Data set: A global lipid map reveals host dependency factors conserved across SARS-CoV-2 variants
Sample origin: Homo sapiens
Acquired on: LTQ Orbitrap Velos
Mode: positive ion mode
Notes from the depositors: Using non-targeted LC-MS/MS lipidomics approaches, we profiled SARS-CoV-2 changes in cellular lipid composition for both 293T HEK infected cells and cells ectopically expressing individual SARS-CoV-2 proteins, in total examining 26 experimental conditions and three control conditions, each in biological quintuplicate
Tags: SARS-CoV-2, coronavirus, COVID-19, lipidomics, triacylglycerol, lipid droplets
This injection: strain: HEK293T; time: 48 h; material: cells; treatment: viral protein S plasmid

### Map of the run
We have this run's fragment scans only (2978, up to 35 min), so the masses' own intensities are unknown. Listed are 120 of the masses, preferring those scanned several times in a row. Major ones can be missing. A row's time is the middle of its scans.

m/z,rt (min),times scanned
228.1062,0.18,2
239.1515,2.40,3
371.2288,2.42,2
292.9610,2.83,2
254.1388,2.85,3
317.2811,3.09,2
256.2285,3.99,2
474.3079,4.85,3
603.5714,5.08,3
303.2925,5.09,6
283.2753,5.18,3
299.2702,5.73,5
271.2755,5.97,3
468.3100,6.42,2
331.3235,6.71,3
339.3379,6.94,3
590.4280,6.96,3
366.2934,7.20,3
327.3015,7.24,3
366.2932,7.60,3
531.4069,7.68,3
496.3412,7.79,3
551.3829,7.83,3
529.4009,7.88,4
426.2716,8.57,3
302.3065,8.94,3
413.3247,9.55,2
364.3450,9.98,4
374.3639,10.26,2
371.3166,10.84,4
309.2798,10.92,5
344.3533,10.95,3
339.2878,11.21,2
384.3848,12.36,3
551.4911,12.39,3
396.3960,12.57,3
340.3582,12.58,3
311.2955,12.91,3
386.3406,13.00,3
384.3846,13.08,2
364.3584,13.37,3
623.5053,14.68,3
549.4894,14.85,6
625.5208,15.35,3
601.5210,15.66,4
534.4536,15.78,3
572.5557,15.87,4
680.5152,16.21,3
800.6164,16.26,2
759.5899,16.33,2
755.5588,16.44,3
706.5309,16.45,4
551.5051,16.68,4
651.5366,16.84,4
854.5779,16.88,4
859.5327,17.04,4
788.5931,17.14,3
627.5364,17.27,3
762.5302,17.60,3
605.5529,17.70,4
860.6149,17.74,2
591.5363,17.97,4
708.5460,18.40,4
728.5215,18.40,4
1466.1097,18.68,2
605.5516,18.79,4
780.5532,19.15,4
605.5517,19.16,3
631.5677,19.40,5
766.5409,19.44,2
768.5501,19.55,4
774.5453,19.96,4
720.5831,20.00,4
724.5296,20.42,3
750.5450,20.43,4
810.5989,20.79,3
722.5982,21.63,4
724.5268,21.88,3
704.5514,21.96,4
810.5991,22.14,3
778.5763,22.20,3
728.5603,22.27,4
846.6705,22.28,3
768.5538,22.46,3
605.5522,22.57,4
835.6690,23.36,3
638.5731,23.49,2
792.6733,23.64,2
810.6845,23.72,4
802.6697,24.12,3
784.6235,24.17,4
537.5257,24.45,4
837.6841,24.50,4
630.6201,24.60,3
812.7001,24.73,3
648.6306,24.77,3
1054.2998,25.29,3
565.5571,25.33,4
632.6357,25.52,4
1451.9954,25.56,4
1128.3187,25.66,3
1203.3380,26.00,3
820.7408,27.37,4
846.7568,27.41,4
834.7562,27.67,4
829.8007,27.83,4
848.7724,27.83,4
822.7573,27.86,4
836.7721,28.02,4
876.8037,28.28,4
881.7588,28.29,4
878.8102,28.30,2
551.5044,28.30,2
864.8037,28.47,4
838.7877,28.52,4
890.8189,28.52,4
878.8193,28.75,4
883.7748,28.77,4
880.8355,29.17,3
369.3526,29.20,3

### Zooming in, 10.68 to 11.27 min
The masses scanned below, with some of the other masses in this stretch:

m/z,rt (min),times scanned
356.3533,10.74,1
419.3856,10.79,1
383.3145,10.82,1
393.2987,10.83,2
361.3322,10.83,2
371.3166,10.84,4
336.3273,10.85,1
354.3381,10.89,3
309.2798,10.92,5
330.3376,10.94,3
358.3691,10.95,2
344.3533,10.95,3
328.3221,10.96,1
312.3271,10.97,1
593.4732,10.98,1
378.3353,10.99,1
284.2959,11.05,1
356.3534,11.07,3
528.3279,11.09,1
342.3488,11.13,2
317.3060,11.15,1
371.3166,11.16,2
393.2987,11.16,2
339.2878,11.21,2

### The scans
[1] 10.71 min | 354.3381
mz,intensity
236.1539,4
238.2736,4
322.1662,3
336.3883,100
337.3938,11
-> Best ion formula, uncertain: C22H44NO2+. This scan alone may not settle the call. Some main peaks are unassigned, so the spectrum may be mixed.

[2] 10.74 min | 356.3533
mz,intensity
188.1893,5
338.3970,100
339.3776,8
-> Ion formula C22H46NO2+; adduct and structure open. Some main peaks are unassigned, so the spectrum may be mixed.

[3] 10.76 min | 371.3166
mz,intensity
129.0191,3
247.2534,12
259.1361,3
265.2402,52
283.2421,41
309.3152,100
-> Best ion formula, uncertain: C22H43O4+. Estimated probability 0.79.
Annotated peaks:
283.2421: C21H31+
309.3152: C21H41O+

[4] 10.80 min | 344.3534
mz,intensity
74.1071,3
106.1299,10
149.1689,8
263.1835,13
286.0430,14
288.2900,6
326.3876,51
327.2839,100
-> Best ion formula, uncertain: C21H46NO2+. Some main peaks are unassigned, so the spectrum may be mixed.

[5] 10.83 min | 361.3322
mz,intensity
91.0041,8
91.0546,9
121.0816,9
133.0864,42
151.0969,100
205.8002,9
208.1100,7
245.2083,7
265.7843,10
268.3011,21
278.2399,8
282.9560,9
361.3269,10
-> Ion C21H45O4+, likely [M+H]+ of C21H44O4; structure open. This scan alone may not settle the call. Estimated probability 0.92.
Ranked candidates for C21H44O4 [M+H]+:
0.44 2-[2-(2-pentadecoxyethoxy)ethoxy]ethanol, CCCCCCCCCCCCCCCOCCOCCOCCO
0.56 other
Annotated peaks:
91.0546: C7H7+
151.0969: C6H15O4+

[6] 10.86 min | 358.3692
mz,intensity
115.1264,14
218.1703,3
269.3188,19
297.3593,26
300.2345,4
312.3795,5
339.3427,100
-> Ion formula C22H48NO2+; adduct and structure open.

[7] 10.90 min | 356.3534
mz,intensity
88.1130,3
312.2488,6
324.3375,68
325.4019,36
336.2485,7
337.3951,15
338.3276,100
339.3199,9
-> Ion formula C22H46NO2+; adduct and structure open. Some main peaks are unassigned, so the spectrum may be mixed.

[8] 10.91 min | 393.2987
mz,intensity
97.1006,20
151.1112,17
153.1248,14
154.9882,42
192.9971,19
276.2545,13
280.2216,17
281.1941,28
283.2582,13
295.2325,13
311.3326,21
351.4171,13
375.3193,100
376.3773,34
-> Best ion formula, uncertain: C22H42NaO4+. Another ion of the same compound would help confirm this. Some main peaks are unassigned, so the spectrum may be mixed.

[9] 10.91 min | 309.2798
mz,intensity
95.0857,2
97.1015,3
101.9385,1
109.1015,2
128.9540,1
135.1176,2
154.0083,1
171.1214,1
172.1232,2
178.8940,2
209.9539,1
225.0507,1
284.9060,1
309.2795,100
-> Ion C20H37O2+, likely [M+H]+ of C20H36O2; structure open.

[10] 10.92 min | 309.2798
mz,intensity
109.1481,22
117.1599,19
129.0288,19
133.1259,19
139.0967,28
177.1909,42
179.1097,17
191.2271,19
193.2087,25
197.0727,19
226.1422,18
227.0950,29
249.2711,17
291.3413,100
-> Best ion formula, uncertain: C20H37O2+. Some main peaks are unassigned, so the spectrum may be mixed.

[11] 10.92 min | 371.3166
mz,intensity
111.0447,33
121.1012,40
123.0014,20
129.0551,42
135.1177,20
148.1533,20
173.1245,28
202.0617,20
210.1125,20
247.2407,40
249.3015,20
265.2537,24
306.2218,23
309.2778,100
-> Best ion formula, uncertain: C22H43O4+.

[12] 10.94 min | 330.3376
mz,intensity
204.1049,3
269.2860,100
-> Ion formula C20H44NO2+; adduct and structure open.

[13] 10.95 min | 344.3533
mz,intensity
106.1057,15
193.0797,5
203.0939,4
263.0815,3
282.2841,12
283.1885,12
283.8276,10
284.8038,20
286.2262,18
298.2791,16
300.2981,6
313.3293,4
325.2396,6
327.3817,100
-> Best ion formula, uncertain: C21H46NO2+. Some main peaks are unassigned, so the spectrum may be mixed.

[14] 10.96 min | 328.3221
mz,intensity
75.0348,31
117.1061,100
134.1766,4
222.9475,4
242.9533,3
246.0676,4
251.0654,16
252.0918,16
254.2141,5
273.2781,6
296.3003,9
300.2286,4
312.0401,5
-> Ion formula C20H42NO2+; adduct and structure open. Some main peaks are unassigned, so the spectrum may be mixed.

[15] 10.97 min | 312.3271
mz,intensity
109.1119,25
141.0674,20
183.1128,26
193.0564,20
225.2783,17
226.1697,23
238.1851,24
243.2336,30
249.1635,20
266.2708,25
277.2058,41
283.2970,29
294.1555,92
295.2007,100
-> Best ion formula, uncertain: C20H42NO+. Some main peaks are unassigned, so the spectrum may be mixed.

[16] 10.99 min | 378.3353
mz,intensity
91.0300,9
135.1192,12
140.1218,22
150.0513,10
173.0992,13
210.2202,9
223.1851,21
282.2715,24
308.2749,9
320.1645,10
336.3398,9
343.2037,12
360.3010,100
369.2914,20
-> Best ion formula, uncertain: C22H45NNaO2+. Another ion of the same compound would help confirm this. Some main peaks are unassigned, so the spectrum may be mixed.

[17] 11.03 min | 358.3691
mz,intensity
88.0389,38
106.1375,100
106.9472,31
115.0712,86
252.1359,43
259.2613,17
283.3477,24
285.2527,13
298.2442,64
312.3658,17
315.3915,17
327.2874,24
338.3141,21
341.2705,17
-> Best ion formula, uncertain: C22H48NO2+.

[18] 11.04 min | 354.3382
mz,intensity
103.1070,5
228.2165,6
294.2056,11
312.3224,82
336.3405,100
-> Best ion formula, uncertain: C22H44NO2+. This scan alone may not settle the call. Some main peaks are unassigned, so the spectrum may be mixed.

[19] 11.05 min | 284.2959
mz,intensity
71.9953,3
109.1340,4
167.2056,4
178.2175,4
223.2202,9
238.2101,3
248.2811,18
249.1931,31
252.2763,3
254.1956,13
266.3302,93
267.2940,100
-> Ion formula C18H38NO+; adduct and structure open. This scan alone may not settle the call. Some main peaks are unassigned, so the spectrum may be mixed.

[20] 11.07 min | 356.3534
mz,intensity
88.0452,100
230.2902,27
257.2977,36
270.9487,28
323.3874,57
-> Ion formula C22H46NO2+; adduct and structure open. Some main peaks are unassigned, so the spectrum may be mixed.

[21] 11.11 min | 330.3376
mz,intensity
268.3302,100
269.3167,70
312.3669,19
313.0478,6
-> Best ion formula, uncertain: C20H44NO2+. Some main peaks are unassigned, so the spectrum may be mixed.

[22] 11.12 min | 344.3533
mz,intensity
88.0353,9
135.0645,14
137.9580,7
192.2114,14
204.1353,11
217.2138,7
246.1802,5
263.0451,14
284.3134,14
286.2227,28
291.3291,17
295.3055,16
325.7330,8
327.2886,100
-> Best ion formula, uncertain: C21H46NO2+. This scan alone may not settle the call. Some main peaks are unassigned, so the spectrum may be mixed.

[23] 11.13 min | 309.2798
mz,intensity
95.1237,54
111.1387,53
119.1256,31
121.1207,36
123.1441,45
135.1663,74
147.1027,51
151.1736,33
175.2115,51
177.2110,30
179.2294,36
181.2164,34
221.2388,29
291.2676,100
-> Ion formula C20H37O2+; adduct and structure open. Some main peaks are unassigned, so the spectrum may be mixed.

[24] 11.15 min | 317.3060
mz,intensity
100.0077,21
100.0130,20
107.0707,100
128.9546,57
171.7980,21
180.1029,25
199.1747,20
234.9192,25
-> Best ion formula, uncertain: C19H41O3+.

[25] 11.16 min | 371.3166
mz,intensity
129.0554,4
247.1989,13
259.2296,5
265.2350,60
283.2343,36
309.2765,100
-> Best ion formula, uncertain: C22H43O4+. This scan alone may not settle the call.

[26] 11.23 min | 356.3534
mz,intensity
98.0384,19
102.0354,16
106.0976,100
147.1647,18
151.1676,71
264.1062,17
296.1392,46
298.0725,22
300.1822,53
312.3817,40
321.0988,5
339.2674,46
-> Ion formula C22H46NO2+; adduct and structure open. Some main peaks are unassigned, so the spectrum may be mixed.

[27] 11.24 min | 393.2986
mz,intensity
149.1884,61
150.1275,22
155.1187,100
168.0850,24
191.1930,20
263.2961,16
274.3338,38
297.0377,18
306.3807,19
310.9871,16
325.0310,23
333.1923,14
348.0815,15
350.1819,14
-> Best ion formula, uncertain: C22H42NaO4+. Another ion of the same compound would help confirm this. Some main peaks are unassigned, so the spectrum may be mixed.

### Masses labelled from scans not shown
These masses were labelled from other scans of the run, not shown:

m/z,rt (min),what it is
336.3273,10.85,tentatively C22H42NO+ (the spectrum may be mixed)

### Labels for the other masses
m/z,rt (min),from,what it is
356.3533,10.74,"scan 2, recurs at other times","probably C22H46NO2+ (the spectrum may be mixed) (perhaps background, or a peak's tail)"
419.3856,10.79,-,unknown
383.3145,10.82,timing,probably [M+Na]+ of the molecule that gives 361.3322 (C21H44O4)
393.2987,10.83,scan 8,tentatively C22H42NaO4+ (the spectrum may be mixed)
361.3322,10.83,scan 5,probably C21H44O4 [M+H]+
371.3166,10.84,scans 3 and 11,tentatively C22H43O4+
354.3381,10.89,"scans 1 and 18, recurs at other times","tentatively C22H44NO2+ (the spectrum may be mixed) (perhaps background, or a peak's tail)"
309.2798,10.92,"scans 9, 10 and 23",probably C20H36O2 [M+H]+
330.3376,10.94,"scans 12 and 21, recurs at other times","probably C20H44NO2+ (perhaps background, or a peak's tail)"
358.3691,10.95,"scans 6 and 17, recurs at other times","probably C22H48NO2+ (perhaps background, or a peak's tail)"
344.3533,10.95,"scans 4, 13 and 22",tentatively C21H46NO2+ (the spectrum may be mixed)
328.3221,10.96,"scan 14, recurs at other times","probably C20H42NO2+ (the spectrum may be mixed) (perhaps background, or a peak's tail)"
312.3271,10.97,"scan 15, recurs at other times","tentatively C20H42NO+ (the spectrum may be mixed) (perhaps background, or a peak's tail)"
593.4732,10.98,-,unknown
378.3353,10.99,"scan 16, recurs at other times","tentatively C22H45NNaO2+ (the spectrum may be mixed) (perhaps background, or a peak's tail)"
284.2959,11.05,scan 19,probably C18H38NO+ (the spectrum may be mixed)
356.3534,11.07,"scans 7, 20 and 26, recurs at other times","probably C22H46NO2+ (the spectrum may be mixed) (perhaps background, or a peak's tail)"
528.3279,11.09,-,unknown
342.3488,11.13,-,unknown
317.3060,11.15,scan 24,tentatively C19H41O3+
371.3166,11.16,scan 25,tentatively C22H43O4+
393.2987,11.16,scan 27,tentatively C22H42NaO4+ (the spectrum may be mixed)
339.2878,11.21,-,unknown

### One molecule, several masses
- At 10.83 min, 2 masses probably come from one molecule, C21H44O4: 361.3322 [M+H]+ and 383.3145 [M+Na]+.